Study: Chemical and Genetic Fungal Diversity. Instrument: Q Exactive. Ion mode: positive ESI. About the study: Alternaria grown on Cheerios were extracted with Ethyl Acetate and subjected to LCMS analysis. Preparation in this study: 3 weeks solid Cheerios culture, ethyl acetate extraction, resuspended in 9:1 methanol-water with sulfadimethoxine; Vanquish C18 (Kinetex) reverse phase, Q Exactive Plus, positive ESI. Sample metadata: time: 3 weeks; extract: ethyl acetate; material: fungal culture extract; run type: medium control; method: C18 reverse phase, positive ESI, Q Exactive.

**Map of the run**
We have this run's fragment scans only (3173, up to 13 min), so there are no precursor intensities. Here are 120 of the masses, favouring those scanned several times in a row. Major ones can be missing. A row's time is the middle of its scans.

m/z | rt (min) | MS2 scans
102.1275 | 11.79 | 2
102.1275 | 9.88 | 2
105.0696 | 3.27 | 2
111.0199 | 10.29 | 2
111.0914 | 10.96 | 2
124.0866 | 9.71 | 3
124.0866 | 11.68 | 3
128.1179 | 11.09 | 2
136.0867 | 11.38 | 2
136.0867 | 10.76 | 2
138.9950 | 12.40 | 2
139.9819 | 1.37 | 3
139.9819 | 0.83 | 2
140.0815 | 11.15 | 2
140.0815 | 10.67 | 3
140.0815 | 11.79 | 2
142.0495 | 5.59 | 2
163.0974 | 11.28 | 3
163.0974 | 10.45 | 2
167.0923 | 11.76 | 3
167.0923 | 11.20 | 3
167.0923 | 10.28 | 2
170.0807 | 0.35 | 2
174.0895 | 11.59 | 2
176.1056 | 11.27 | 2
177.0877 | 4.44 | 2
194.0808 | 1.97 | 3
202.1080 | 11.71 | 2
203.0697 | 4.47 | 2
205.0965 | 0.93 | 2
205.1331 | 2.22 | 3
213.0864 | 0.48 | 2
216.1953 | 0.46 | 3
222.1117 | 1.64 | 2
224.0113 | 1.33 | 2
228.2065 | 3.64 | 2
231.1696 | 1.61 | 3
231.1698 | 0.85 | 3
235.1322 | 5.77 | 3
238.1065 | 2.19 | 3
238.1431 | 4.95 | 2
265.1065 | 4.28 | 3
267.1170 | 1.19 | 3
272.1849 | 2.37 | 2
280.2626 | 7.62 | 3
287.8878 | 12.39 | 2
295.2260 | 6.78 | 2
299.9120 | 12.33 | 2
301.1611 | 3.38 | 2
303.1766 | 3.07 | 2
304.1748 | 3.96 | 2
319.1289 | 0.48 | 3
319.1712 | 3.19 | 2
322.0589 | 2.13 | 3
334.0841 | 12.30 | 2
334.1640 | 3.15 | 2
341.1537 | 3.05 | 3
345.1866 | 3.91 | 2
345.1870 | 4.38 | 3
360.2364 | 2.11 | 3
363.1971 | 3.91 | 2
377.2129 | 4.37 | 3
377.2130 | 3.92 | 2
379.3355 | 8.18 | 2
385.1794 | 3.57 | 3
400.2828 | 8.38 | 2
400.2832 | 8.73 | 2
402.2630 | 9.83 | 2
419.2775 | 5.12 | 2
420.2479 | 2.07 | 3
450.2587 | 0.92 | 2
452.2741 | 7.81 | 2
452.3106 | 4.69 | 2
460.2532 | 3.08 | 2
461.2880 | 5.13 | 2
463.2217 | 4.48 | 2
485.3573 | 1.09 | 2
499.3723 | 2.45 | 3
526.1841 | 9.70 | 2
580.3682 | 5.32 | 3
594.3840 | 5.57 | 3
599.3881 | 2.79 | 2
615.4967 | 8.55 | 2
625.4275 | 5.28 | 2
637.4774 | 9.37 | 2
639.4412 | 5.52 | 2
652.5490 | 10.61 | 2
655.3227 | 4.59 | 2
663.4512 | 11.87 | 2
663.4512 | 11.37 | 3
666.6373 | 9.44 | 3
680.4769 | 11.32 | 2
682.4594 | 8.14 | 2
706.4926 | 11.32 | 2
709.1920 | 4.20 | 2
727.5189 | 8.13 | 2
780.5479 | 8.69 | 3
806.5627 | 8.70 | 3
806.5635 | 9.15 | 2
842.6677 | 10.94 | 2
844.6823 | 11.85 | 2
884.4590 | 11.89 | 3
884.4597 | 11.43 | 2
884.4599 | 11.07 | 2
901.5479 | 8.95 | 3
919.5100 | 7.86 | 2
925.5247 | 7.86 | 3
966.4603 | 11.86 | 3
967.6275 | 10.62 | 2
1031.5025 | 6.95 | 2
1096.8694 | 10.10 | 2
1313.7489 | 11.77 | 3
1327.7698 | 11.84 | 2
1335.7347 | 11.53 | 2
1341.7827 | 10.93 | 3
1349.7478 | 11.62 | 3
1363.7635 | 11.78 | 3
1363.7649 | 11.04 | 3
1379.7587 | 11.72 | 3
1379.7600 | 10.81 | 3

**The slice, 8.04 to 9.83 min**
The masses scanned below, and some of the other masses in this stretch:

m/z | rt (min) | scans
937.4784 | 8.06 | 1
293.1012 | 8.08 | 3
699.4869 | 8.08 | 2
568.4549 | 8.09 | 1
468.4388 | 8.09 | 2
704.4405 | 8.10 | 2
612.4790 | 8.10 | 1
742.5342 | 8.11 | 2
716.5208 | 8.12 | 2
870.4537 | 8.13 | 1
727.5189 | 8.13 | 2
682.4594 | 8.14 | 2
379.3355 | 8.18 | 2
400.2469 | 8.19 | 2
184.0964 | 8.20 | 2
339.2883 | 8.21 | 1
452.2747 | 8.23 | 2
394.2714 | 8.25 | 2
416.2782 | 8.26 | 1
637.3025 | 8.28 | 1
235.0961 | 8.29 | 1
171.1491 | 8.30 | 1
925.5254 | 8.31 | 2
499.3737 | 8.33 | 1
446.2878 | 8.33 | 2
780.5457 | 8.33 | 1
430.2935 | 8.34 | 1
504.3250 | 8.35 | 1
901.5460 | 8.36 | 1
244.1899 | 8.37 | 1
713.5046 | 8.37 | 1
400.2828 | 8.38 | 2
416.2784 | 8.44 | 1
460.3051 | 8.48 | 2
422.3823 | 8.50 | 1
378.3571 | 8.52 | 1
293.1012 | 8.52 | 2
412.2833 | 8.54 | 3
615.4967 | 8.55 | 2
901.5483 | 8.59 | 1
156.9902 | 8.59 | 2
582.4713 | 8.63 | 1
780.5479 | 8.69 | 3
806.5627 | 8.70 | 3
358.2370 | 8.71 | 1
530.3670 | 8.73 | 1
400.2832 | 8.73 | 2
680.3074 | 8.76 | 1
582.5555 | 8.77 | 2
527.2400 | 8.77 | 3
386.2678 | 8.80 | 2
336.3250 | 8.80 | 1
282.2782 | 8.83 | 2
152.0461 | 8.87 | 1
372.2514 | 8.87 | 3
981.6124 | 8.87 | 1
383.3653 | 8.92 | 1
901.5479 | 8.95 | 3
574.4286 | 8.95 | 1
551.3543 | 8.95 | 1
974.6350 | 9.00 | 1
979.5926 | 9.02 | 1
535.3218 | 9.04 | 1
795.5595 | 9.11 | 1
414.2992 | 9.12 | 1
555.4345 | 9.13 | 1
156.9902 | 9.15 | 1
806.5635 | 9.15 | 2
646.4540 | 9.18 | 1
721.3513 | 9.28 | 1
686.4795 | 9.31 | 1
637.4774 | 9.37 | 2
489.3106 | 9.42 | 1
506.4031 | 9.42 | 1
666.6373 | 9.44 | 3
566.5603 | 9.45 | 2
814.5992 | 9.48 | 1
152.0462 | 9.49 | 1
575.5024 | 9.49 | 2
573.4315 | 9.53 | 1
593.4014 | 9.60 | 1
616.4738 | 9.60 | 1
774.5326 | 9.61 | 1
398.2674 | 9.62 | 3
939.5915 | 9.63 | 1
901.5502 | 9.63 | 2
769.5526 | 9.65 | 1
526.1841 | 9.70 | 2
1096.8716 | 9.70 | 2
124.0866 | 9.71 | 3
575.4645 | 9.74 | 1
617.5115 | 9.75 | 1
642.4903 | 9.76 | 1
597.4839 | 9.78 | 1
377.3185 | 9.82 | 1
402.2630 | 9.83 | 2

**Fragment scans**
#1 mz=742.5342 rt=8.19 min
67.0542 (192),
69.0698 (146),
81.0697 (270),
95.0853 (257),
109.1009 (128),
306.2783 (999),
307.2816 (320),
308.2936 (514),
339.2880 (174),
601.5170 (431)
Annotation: PE 36:3, C41H76NO8P, [M+H]+; phosphatidylethanolamine by its class-specific fragments.
Annotated peaks: 67.0542 C5H7+; 69.0698 C5H9+; 81.0697 C6H9+; 95.0853 C7H11+; 109.1009 C8H13+; 306.2783 C20H36NO+; 308.2936 C20H38NO+; 339.2880 C21H39O3+; 601.5170 C39H69O4+

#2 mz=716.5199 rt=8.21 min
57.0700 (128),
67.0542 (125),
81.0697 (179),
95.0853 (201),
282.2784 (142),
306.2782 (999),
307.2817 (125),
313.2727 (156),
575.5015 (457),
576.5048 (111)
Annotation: The ion is C39H75NO8P+. Estimated probability 0.96. Class: Glycerophospholipids.
Annotated peaks: 57.0700 C4H9+; 67.0542 C5H7+; 81.0697 C6H9+; 95.0853 C7H11+; 282.2784 C18H36NO+; 306.2782 C20H36NO+; 313.2727 C19H37O3+; 575.5015 C37H67O4+

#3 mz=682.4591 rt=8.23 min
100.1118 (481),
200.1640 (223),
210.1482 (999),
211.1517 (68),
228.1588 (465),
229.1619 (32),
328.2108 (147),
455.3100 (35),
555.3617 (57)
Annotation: C36H63N3O9, seen as [M+H]+. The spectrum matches Enniatin A, CCC(C)C1C(=O)OC(C(C)C)C(=O)N(C)C(C(C)CC)C(=O)OC(C(C)C)C(=O)N(C)C(C(C)CC)C(=O)OC(C(C)C)C(=O)N1C (MSI level 2). A positional isomer or stereoisomer could give the same spectrum.
Annotated peaks: 100.1118 C6H14N+; 200.1640 C11H22NO2+; 210.1482 C12H20NO2+; 228.1588 C12H22NO3+; 328.2108 C17H30NO5+; 455.3100 C24H43N2O6+; 555.3617 C29H51N2O8+

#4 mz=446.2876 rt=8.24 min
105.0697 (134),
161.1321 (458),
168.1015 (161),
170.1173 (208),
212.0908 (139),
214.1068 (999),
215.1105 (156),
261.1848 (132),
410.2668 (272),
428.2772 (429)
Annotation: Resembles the [M+H]+ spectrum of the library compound (CCC(C)c1c(O)c(C(=O)C2C3C(C)CC(C)CC3C=CC2C2(C)OC2C)c(O)n1C, m/z 430.2952); the precursor differs by +O. (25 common, 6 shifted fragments) Likely C26H39NO5, observed as [M+H]+. Treat the relationship as a lead only.
Annotated peaks: 105.0697 C8H9+; 161.1321 C12H17+; 168.1015 C9H14NO2+; 170.1173 C9H16NO2+; 212.0908 C10H14NO4+; 214.1068 C10H16NO4+; 261.1848 C17H25O2+; 410.2668 C26H36NO3+ (2 H2O lost); 428.2772 C26H38NO4+ (H2O lost)

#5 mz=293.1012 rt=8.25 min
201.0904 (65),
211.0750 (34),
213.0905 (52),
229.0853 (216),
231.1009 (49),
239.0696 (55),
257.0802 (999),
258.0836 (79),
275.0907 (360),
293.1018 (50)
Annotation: Altenuene, C15H16O6, [M+H]+, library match (level 2). SMILES COc1cc(O)c2c(c1)C1=CC(O)C(O)CC1(C)OC2=O.
Annotated peaks: 213.0905 C14H13O2+ (CH4O4 lost); 229.0853 C14H13O3+ (CH2O2 + H2O lost); 231.1009 C14H15O3+ (CH2O3 lost); 239.0696 C15H11O3+ (3 H2O lost); 257.0802 C15H13O4+ (2 H2O lost); 275.0907 C15H15O5+ (H2O lost); 293.1018 C15H17O6+ precursor

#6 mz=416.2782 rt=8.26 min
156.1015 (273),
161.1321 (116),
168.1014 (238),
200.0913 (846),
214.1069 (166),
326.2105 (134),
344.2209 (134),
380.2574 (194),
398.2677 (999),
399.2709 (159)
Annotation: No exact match. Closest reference: a known compound, CCC(C)c1c(O)c(C(=O)C2C3C(C)CC(C)CC3C=CC2C2(C)OC2C)c(O)n1C ([M+H]+ 430.2952), shifted by -14.0157 (-CH2). (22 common, 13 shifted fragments) Formula C25H37NO4, [M+H]+. Likely change: one CH2 fewer (demethylated form or lower homolog). Treat the relationship as a lead only.
Annotated peaks: 156.1015 C8H14NO2+; 161.1321 C12H17+; 168.1014 C9H14NO2+; 200.0913 C9H14NO4+; 214.1069 C10H16NO4+; 326.2105 C21H28NO2+ (C4H10O2 lost); 344.2209 C21H30NO3+ (C4H8O lost); 380.2574 C25H34NO2+ (2 H2O lost); 398.2677 C25H36NO3+ (H2O lost)

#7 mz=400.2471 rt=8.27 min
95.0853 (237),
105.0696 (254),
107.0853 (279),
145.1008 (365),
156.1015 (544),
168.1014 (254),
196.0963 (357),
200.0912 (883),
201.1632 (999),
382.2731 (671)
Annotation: Ion C24H34NO4+, likely [M+H]+ of C24H33NO4; structure open. Estimated probability 0.98.
Candidates for C24H33NO4 [M+H]+, with the chance of each: 17% CC=CC=CC1C=CC2CC(C)CCC2C1(C)C(=O)C1C(=O)NC(C(C)O)C1=O; 7% CC=CC=CC1C=CC2CC(C)CCC2C1(C)C(=O)C1=C(O)C(CO)N(C)C1=O (in silico); 76% other
Annotated peaks: 95.0853 C7H11+; 105.0696 C8H9+; 107.0853 C8H11+; 145.1008 C11H13+; 156.1015 C8H14NO2+; 168.1014 C9H14NO2+; 196.0963 C10H14NO3+; 200.0912 C9H14NO4+; 201.1632 C15H21+

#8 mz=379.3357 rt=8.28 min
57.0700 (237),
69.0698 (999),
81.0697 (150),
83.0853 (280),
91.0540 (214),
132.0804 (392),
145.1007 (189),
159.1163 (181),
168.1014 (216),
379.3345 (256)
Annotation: The ion is C28H43+. Estimated probability 1.00.
Candidates, with the chance of each: 26% Ergosterol, CC(C)C(C)C=CC(C)C1CCC2C3=CC=C4CC(O)CCC4(C)C3CCC21C as [M+H-H2O]+; 8% CC(C)C(C)C=CC(C)C1CCC2C3C(O)C=C4CC(O)CCC4(C)C3CCC12C as [M+H-2H2O]+; 4% CC1=C(C=CC2=CCCC3(C)C2CCC3C(C)C=CC(C)C(C)C)CC(O)CC1 as [M+H-H2O]+; 3% ergosta-7,22-diene-3beta,6beta-diol, CC(C)C(C)C=CC(C)C1CCC2C3=CC(O)C4CC(O)CCC4(C)C3CCC21C as [M+H-2H2O]+; 59% other
Annotated peaks: 57.0700 C4H9+; 69.0698 C5H9+; 81.0697 C6H9+; 83.0853 C6H11+; 91.0540 C7H7+; 145.1007 C11H13+; 159.1163 C12H15+; 379.3345 C28H43+ precursor

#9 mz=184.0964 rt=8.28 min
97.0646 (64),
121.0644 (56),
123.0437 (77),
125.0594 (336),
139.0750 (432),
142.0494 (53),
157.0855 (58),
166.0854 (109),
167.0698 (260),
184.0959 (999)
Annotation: Ion C9H14NO3+, likely [M+H]+ of C9H13NO3; structure open. Estimated probability 0.90.
Candidates for C9H13NO3 [M+H]+, with the chance of each: 15% 3-Aipta, CC(=O)C1=C(O)C(C(C)C)NC1=O; 85% other
Annotated peaks: 97.0646 C6H9O+ (C3H5NO2 lost); 121.0644 C8H9O+ (CH5NO2 lost); 123.0437 C7H7O2+ (C2H7NO lost); 125.0594 C7H9O2+ (C2H5NO lost); 139.0750 C8H11O2+ (CH3NO lost); 142.0494 C6H8NO3+ (C3H6 lost); 157.0855 C8H13O3+ (HCN lost); 166.0854 C9H12NO2+ (H2O lost); 167.0698 C9H11O3+ (NH3 lost); 184.0959 C9H14NO3+ precursor

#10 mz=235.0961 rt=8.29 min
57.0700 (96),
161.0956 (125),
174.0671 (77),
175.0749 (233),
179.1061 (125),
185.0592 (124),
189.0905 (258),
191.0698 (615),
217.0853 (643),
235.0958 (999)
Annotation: Ion C13H15O4+, likely [M+H]+ of C13H14O4; structure open. Estimated probability 0.84.
Annotated peaks: 57.0700 C4H9+; 161.0956 C11H13O+ (C2H2O3 lost); 174.0671 C11H10O2+•; 175.0749 C11H11O2+ (C2H4O2 lost); 179.1061 C11H15O2+ (C2O2 lost); 185.0592 C12H9O2+; 189.0905 C12H13O2+ (CH2O2 lost); 191.0698 C11H11O3+ (C2H4O lost); 217.0853 C13H13O3+ (H2O lost); 235.0958 C13H15O4+ precursor

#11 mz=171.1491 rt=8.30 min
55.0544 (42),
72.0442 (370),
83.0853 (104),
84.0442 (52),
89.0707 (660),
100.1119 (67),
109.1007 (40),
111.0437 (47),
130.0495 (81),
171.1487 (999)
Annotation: Ion C9H19N2O+, likely [M+H]+ of C9H18N2O; structure open. Estimated probability 0.94.
Candidates for C9H18N2O [M+H]+, with the chance of each: 14% 3-Cyclohexyl-1,1-dimethylurea, CN(C)C(=O)NC1CCCCC1; 86% other
Annotated peaks: 55.0544 C4H7+; 72.0442 C3H6NO+ (C6H13N lost); 83.0853 C6H11+ (C3H8N2O lost); 84.0442 C4H6NO+ (C5H13N lost); 89.0707 C3H9N2O+ (C6H10 lost); 100.1119 C6H14N+ (C3H5NO lost); 109.1007 C8H13+ (CH6N2O lost); 171.1487 C9H19N2O+ precursor

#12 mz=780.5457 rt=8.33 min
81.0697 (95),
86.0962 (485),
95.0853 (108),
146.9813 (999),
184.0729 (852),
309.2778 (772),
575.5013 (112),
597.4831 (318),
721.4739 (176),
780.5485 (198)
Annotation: Ion formula probably C42H80NNaO8P+. Estimated probability 0.53. Class: Glycerophospholipids.
Annotated peaks: 81.0697 C6H9+; 86.0962 C5H12N+; 95.0853 C7H11+; 146.9813 C2H5NaO4P+; 309.2778 C20H37O2+; 721.4739 C39H71NaO8P+ (C3H9N lost); 780.5485 C42H80NNaO8P+ precursor

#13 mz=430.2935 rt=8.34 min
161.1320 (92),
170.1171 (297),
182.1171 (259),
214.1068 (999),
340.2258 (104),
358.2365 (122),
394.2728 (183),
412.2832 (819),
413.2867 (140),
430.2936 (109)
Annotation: C26H39NO4, [M+H]+, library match (level 2). SMILES CCC(C)c1c(O)c(C(=O)C2C3C(C)CC(C)CC3C=CC2C2(C)OC2C)c(O)n1C.
Annotated peaks: 161.1320 C12H17+; 170.1171 C9H16NO2+ (piece *c1c(O)c(C(C)CC)n(C)c1O); 182.1171 C10H16NO2+; 214.1068 C10H16NO4+; 340.2258 C22H30NO2+ (C4H10O2 lost); 358.2365 C22H32NO3+ (piece *C1C=CC2CC(C)CC(C)C2C1C(=O)c1c(O)c(C(C)CC)n(C)c1O); 394.2728 C26H36NO2+ (2 H2O lost); 412.2832 C26H38NO3+ (H2O lost); 430.2936 C26H40NO4+ precursor

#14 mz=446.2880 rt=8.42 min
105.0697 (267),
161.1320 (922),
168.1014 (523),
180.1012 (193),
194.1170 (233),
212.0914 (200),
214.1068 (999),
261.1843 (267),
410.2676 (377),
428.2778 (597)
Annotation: Ion C26H40NO5+, likely [M+H]+ of C26H39NO5; structure open. Estimated probability 0.95.
Annotated peaks: 105.0697 C8H9+; 161.1320 C12H17+; 168.1014 C9H14NO2+; 180.1012 C10H14NO2+; 194.1170 C11H16NO2+; 212.0914 C10H14NO4+; 214.1068 C10H16NO4+; 261.1843 C17H25O2+; 410.2676 C26H36NO3+ (2 H2O lost); 428.2778 C26H38NO4+ (H2O lost)

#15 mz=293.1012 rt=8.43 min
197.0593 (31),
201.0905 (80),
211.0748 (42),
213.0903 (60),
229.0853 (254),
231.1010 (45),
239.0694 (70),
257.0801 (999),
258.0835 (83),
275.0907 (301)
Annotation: Putatively Altenuene (C15H16O6, [M+H]+): COc1cc(O)c2c(c1)C1=CC(O)C(O)CC1(C)OC2=O.
Annotated peaks: 197.0593 C13H9O2+; 201.0905 C13H13O2+ (C2H4O4 lost); 211.0748 C14H11O2+; 213.0903 C14H13O2+ (CH4O4 lost); 229.0853 C14H13O3+ (CH2O2 + H2O lost); 231.1010 C14H15O3+ (CH2O3 lost); 239.0694 C15H11O3+ (3 H2O lost); 257.0801 C15H13O4+ (2 H2O lost); 275.0907 C15H15O5+ (H2O lost)

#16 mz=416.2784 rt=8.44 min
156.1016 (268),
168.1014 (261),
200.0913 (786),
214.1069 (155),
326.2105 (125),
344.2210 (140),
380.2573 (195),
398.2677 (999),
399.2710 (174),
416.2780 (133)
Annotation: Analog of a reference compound (CCC(C)c1c(O)c(C(=O)C2C3C(C)CC(C)CC3C=CC2C2(C)OC2C)c(O)n1C); mass difference -14.0157, -CH2. 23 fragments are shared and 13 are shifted. Ion C25H38NO4+, neutral C25H37NO4. Likely change: one CH2 fewer (demethylated form or lower homolog). The link is tentative.
Annotated peaks: 156.1016 C8H14NO2+; 168.1014 C9H14NO2+; 200.0913 C9H14NO4+; 214.1069 C10H16NO4+; 326.2105 C21H28NO2+ (C4H10O2 lost); 344.2210 C21H30NO3+ (C4H8O lost); 380.2573 C25H34NO2+ (2 H2O lost); 398.2677 C25H36NO3+ (H2O lost); 416.2780 C25H38NO4+ precursor

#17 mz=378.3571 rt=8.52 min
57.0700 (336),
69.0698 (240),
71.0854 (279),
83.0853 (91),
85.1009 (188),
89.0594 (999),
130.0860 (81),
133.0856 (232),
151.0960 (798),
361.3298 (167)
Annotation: Ion C21H48NO4+, likely [M+NH4]+ of C21H44O4; structure open. Estimated probability 0.97. Class: Organooxygen compounds.
Annotated peaks: 57.0700 C4H9+; 69.0698 C5H9+; 71.0854 C5H11+; 83.0853 C6H11+; 85.1009 C6H13+; 151.0960 C6H15O4+; 361.3298 C21H45O4+ (NH3 lost)

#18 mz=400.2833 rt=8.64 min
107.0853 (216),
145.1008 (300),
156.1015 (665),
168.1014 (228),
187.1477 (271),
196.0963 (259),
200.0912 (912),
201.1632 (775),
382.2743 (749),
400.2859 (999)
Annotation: Ion C25H38NO3+, likely [M+H]+ of C25H37NO3; structure open. Estimated probability 0.92.
Candidates for C25H37NO3 [M+H]+, with the chance of each: 42% CC=C(C)C1C(C)=CC2CCCC(C)C2C1C(=O)C1=C(O)C(C(C)C)N(C)C1=O; 4% CC=C(C)C1C(C)=CC2CCCC(C)C2C1C(O)=C1C(=O)NC(C(C)CC)C1=O (in silico); 54% other
Annotated peaks: 107.0853 C8H11+; 145.1008 C11H13+; 156.1015 C8H14NO2+; 168.1014 C9H14NO2+; 187.1477 C14H19+; 196.0963 C10H14NO3+; 201.1632 C15H21+; 382.2743 C25H36NO2+ (H2O lost); 400.2859 C25H38NO3+ precursor

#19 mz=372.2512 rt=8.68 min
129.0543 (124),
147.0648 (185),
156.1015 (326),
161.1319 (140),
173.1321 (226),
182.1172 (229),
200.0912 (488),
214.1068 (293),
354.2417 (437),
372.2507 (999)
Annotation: Ion C23H34NO3+, likely [M+H]+ of C23H33NO3; structure open. This scan alone may not settle the call. Estimated probability 0.79.
Annotated peaks: 129.0543 C6H9O3+; 156.1015 C8H14NO2+; 161.1319 C12H17+; 173.1321 C13H17+; 182.1172 C10H16NO2+; 354.2417 C23H32NO2+ (H2O lost); 372.2507 C23H34NO3+ precursor

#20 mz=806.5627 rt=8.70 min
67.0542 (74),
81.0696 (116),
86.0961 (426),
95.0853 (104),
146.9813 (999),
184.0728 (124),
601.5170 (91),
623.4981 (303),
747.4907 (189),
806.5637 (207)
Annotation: Ion C44H82NNaO8P+, likely [M+Na]+ of C44H82NO8P; structure open. Estimated probability 0.84. Class: Glycerophospholipids.
Annotated peaks: 67.0542 C5H7+; 81.0696 C6H9+; 86.0961 C5H12N+; 95.0853 C7H11+; 146.9813 C2H5NaO4P+; 747.4907 C41H73NaO8P+ (C3H9N lost); 806.5637 C44H82NNaO8P+ precursor

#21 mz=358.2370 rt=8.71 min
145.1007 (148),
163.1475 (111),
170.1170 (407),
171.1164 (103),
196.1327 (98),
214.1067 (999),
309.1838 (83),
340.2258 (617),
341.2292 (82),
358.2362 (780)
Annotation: Precursor loses H2O to 340.2258. Low-mass fragments fit 171.1164 C13H15+, 170.1170 C9H16NO2+, 163.1475 C12H19+, 145.1007 C11H13+.

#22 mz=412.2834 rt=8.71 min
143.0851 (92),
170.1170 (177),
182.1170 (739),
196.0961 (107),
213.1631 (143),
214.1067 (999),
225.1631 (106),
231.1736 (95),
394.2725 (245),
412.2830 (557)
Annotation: The ion is C26H38NO3+. Estimated probability 0.99. Class: Prenol lipids.
Annotated peaks: 143.0851 C11H11+; 170.1170 C9H16NO2+; 182.1170 C10H16NO2+; 196.0961 C10H14NO3+; 213.1631 C16H21+; 225.1631 C17H21+; 231.1736 C16H23O+; 394.2725 C26H36NO2+ (H2O lost); 412.2830 C26H38NO3+ precursor

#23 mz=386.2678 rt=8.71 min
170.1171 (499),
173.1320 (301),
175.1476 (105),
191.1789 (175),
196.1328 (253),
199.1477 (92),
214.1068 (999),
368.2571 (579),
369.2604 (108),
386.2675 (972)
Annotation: Ion C24H36NO3+, likely [M+H]+ of C24H35NO3; structure open. Estimated probability 0.92.
Annotated peaks: 170.1171 C9H16NO2+; 173.1320 C13H17+; 175.1476 C13H19+; 191.1789 C14H23+; 196.1328 C11H18NO2+; 199.1477 C15H19+; 368.2571 C24H34NO2+ (H2O lost); 386.2675 C24H36NO3+ precursor

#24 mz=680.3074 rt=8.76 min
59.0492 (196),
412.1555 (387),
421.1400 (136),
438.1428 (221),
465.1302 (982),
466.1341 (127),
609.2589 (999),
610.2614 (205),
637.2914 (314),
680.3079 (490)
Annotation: Low-mass fragments fit 59.0492 C3H7O+.

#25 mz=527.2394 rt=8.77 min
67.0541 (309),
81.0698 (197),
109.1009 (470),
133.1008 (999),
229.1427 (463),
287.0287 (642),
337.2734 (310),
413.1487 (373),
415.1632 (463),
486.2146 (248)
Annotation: Low-mass fragments fit 133.1008 C10H13+, 109.1009 C8H13+, 81.0698 C6H9+, 67.0541 C5H7+.

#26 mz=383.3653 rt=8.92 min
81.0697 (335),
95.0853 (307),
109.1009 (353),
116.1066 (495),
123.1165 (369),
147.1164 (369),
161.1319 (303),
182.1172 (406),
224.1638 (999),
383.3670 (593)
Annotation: Ion formula probably C28H47+. This scan alone may not settle the call. Estimated probability 0.90.
Annotated peaks: 81.0697 C6H9+; 95.0853 C7H11+; 109.1009 C8H13+; 123.1165 C9H15+; 147.1164 C11H15+; 161.1319 C12H17+; 383.3670 C28H47+ precursor

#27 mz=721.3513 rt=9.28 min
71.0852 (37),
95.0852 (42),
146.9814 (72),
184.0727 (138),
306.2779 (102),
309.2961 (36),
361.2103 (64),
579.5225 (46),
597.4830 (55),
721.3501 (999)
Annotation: Low-mass fragments fit 95.0852 C7H11+, 71.0852 C5H11+.

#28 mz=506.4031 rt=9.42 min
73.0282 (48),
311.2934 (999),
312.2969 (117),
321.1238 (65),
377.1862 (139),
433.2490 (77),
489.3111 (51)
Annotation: Ion C27H56NO7+, likely [M+NH4]+ of C27H52O7; structure open. Estimated probability 0.96.
Candidates for C27H52O7 [M+NH4]+, with the chance of each: 37% CCCCCCCCCCCCCCCCCC(=O)OCCOCCOCCOCCC(=O)O; 19% CCCCCCCCCCCCCCCCCC(=O)OCCOCCOCCOCC(=O)OC; 44% other
Annotated peaks: 73.0282 C3H5O2+; 311.2934 C20H39O2+

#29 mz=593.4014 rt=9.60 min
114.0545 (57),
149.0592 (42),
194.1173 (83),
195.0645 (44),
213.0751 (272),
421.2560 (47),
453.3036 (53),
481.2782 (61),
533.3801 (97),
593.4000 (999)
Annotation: Ion C32H58NaO8+, likely [M+Na]+ of C32H58O8; structure open. Estimated probability 0.92.
Candidates for C32H58O8 [M+Na]+, with the chance of each: 27% tris(2-ethylhexyl) 2-acetyloxypropane-1,2,3-tricarboxylate, CCCCC(CC)COC(=O)CC(CC(=O)OCC(CC)CCCC)(OC(C)=O)C(=O)OCC(CC)CCCC; 10% CC(=O)OC(CC(=O)OCCCCCC(C)C)(CC(=O)OCCCCCC(C)C)C(=O)OCCCCCC(C)C; 63% other
Annotated peaks: 149.0592 C9H9O2+; 195.0645 C10H11O4+; 213.0751 C10H13O5+; 421.2560 C22H38NaO6+; 533.3801 C30H54NaO6+ (C2H4O2 lost); 593.4000 C32H58NaO8+ precursor

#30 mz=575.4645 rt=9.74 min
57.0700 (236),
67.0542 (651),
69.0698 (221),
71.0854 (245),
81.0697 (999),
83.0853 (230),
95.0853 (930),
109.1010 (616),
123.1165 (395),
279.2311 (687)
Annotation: Ion formula probably C36H63O5+. This scan alone may not settle the call. Estimated probability 0.79.
Annotated peaks: 57.0700 C4H9+; 67.0542 C5H7+; 69.0698 C5H9+; 71.0854 C5H11+; 81.0697 C6H9+; 83.0853 C6H11+; 95.0853 C7H11+; 109.1010 C8H13+; 123.1165 C9H15+; 279.2311 C18H31O2+

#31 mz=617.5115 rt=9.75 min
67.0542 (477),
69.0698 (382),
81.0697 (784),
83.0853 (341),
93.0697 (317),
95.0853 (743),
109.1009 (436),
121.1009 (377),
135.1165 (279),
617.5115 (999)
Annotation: Ion formula probably C39H69O5+. Estimated probability 0.70.
Annotated peaks: 67.0542 C5H7+; 69.0698 C5H9+; 81.0697 C6H9+; 83.0853 C6H11+; 93.0697 C7H9+; 95.0853 C7H11+; 109.1009 C8H13+; 121.1009 C9H13+; 135.1165 C10H15+; 617.5115 C39H69O5+ precursor

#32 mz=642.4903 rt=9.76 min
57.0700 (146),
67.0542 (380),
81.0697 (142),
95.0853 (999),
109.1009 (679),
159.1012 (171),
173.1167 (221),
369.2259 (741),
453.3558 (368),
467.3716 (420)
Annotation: Ion C36H68NO8+, likely [M+NH4]+ of C36H64O8; structure open. Estimated probability 0.82. Class: Glycerolipids.
Annotated peaks: 57.0700 C4H9+; 67.0542 C5H7+; 81.0697 C6H9+; 95.0853 C7H11+; 109.1009 C8H13+; 159.1012 C8H15O3+; 173.1167 C9H17O3+; 369.2259 C20H33O6+; 453.3558 C27H49O5+; 467.3716 C28H51O5+

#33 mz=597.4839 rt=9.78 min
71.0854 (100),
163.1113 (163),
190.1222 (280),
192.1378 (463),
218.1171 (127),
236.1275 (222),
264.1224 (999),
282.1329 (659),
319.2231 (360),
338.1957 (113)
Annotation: Low-mass fragments fit 163.1113 C11H15O+, 71.0854 C5H11+.

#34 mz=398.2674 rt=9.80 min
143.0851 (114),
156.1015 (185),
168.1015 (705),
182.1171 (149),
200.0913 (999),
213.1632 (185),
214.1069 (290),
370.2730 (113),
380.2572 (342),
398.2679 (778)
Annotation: Ion formula probably C25H36NO3+. Estimated probability 0.59.
Candidates, with the chance of each: 14% CC1CC(C)C2C(C=CC(C3(C)OC3C)C2C(=O)C2=C(O)C(C(C)C)N(C)C2=O)C1 as [M+H-H2O]+; 4% CC=C(C)C1C(C)=CC2C=CCC(C)C2C1C(O)=C1C(=O)C(C(C)C)N(C)C1=O as [M+H]+ (in silico); 82% other
Annotated peaks: 143.0851 C11H11+; 156.1015 C8H14NO2+; 168.1015 C9H14NO2+; 182.1171 C10H16NO2+; 213.1632 C16H21+; 370.2730 C24H36NO2+ (CO lost); 380.2572 C25H34NO2+ (H2O lost); 398.2679 C25H36NO3+ precursor

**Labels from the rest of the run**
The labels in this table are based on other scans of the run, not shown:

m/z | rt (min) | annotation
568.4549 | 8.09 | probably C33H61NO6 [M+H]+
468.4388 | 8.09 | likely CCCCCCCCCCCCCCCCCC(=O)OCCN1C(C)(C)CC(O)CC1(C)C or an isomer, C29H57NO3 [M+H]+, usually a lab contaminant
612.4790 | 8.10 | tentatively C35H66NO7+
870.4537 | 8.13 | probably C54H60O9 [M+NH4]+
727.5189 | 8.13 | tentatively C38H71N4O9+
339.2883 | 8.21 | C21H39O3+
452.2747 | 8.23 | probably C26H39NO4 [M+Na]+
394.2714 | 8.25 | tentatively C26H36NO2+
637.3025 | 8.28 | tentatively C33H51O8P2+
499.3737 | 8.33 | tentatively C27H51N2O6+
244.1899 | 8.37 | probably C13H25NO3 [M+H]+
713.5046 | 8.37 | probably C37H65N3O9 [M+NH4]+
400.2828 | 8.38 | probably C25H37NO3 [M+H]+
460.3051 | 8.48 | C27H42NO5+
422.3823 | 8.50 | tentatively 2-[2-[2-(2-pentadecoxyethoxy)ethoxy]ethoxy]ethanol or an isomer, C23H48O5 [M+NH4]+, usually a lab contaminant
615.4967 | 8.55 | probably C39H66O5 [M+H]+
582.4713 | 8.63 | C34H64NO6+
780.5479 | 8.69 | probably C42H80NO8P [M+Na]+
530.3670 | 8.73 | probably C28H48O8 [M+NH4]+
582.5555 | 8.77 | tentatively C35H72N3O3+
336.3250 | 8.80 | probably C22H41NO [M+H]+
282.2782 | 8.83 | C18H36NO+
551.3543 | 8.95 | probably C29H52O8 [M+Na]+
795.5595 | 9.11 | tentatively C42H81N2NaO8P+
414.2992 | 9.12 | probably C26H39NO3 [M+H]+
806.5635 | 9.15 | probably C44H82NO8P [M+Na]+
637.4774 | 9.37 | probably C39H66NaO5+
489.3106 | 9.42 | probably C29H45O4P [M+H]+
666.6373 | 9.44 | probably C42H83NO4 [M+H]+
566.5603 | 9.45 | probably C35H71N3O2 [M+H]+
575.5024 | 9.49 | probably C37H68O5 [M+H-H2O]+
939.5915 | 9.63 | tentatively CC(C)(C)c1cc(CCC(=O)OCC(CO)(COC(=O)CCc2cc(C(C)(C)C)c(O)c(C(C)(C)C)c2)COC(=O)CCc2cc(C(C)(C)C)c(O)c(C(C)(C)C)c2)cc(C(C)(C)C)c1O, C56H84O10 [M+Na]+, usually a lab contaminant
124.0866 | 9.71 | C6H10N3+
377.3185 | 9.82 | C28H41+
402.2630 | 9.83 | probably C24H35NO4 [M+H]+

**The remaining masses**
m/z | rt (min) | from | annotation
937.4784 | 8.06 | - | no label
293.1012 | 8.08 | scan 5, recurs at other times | putatively Altenuene, C15H16O6 [M+H]+ (perhaps background, or a peak's tail)
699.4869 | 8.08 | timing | probably [M+NH4]+ of the molecule that gives 682.4594 (putatively Enniatin A or an isomer)
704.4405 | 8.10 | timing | probably [M+Na]+ of the molecule that gives 682.4594 (putatively Enniatin A or an isomer)
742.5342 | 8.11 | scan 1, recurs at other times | PE 36:3, C41H76NO8P [M+H]+ (perhaps background, or a peak's tail)
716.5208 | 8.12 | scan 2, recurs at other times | C39H75NO8P+ (perhaps background, or a peak's tail)
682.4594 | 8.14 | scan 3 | putatively Enniatin A or an isomer, C36H63N3O9 [M+H]+
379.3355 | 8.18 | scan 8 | C28H43+
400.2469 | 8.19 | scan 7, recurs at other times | probably C24H33NO4 [M+H]+ (perhaps background, or a peak's tail)
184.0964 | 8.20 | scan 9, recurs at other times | probably C9H13NO3 [M+H]+ (perhaps background, or a peak's tail)
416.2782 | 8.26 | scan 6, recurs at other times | probably C25H37NO4 [M+H]+ (perhaps background, or a peak's tail)
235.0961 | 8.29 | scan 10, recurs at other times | probably C13H14O4 [M+H]+ (perhaps background, or a peak's tail)
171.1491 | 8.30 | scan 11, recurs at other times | probably C9H18N2O [M+H]+ (perhaps background, or a peak's tail)
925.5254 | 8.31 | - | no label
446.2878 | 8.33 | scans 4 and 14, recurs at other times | probably C26H39NO5 [M+H]+ (perhaps background, or a peak's tail)
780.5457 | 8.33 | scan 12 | tentatively C42H80NNaO8P+
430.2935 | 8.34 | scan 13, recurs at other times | putatively CCC(C)c1c(O)c(C(=O)C2C3C(C)CC(C)CC3C=CC2C2(C)OC2C)c(O)n1C, C26H39NO4 [M+H]+ (perhaps background, or a peak's tail)
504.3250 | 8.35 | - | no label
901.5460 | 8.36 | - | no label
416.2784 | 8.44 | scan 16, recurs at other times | C25H38NO4+ (perhaps background, or a peak's tail)
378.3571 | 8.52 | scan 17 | probably C21H44O4 [M+NH4]+
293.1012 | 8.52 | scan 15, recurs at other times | putatively Altenuene, C15H16O6 [M+H]+ (perhaps background, or a peak's tail)
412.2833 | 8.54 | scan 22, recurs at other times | C26H38NO3+ (perhaps background, or a peak's tail)
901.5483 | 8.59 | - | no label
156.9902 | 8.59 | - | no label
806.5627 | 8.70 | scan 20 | probably C44H82NO8P [M+Na]+
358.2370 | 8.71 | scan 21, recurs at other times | no label (perhaps background, or a peak's tail)
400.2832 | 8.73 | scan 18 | probably C25H37NO3 [M+H]+
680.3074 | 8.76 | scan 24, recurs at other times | no label (perhaps background, or a peak's tail)
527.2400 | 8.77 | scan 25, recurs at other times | no label (perhaps background, or a peak's tail)
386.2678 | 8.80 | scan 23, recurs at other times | probably C24H35NO3 [M+H]+ (perhaps background, or a peak's tail)
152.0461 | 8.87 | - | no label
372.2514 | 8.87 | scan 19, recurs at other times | probably C23H33NO3 [M+H]+ (perhaps background, or a peak's tail)
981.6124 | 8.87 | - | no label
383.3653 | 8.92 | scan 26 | tentatively C28H47+
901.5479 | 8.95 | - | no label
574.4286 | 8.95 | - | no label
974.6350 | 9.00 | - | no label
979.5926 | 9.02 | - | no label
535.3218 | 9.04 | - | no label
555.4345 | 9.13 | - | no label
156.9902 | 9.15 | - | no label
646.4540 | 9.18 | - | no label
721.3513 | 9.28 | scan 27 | no label
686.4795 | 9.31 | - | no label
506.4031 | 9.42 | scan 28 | probably C27H52O7 [M+NH4]+
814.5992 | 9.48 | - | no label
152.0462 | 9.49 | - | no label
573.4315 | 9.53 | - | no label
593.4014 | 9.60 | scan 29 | probably C32H58O8 [M+Na]+
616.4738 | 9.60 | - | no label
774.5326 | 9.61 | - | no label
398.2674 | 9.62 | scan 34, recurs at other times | tentatively C25H36NO3+ (perhaps background, or a peak's tail)
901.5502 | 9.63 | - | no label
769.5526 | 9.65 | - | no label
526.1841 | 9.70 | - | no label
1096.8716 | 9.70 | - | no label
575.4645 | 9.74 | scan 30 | tentatively C36H63O5+
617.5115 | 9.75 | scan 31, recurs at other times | tentatively C39H69O5+ (perhaps background, or a peak's tail)
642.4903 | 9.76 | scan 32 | probably C36H64O8 [M+NH4]+
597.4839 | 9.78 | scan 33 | no label

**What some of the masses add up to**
- At 8.14 min, 3 masses probably come from one molecule, putatively Enniatin A or an isomer (C36H63N3O9): 682.4594 [M+H]+, 704.4405 [M+Na]+ and 699.4869 [M+NH4]+.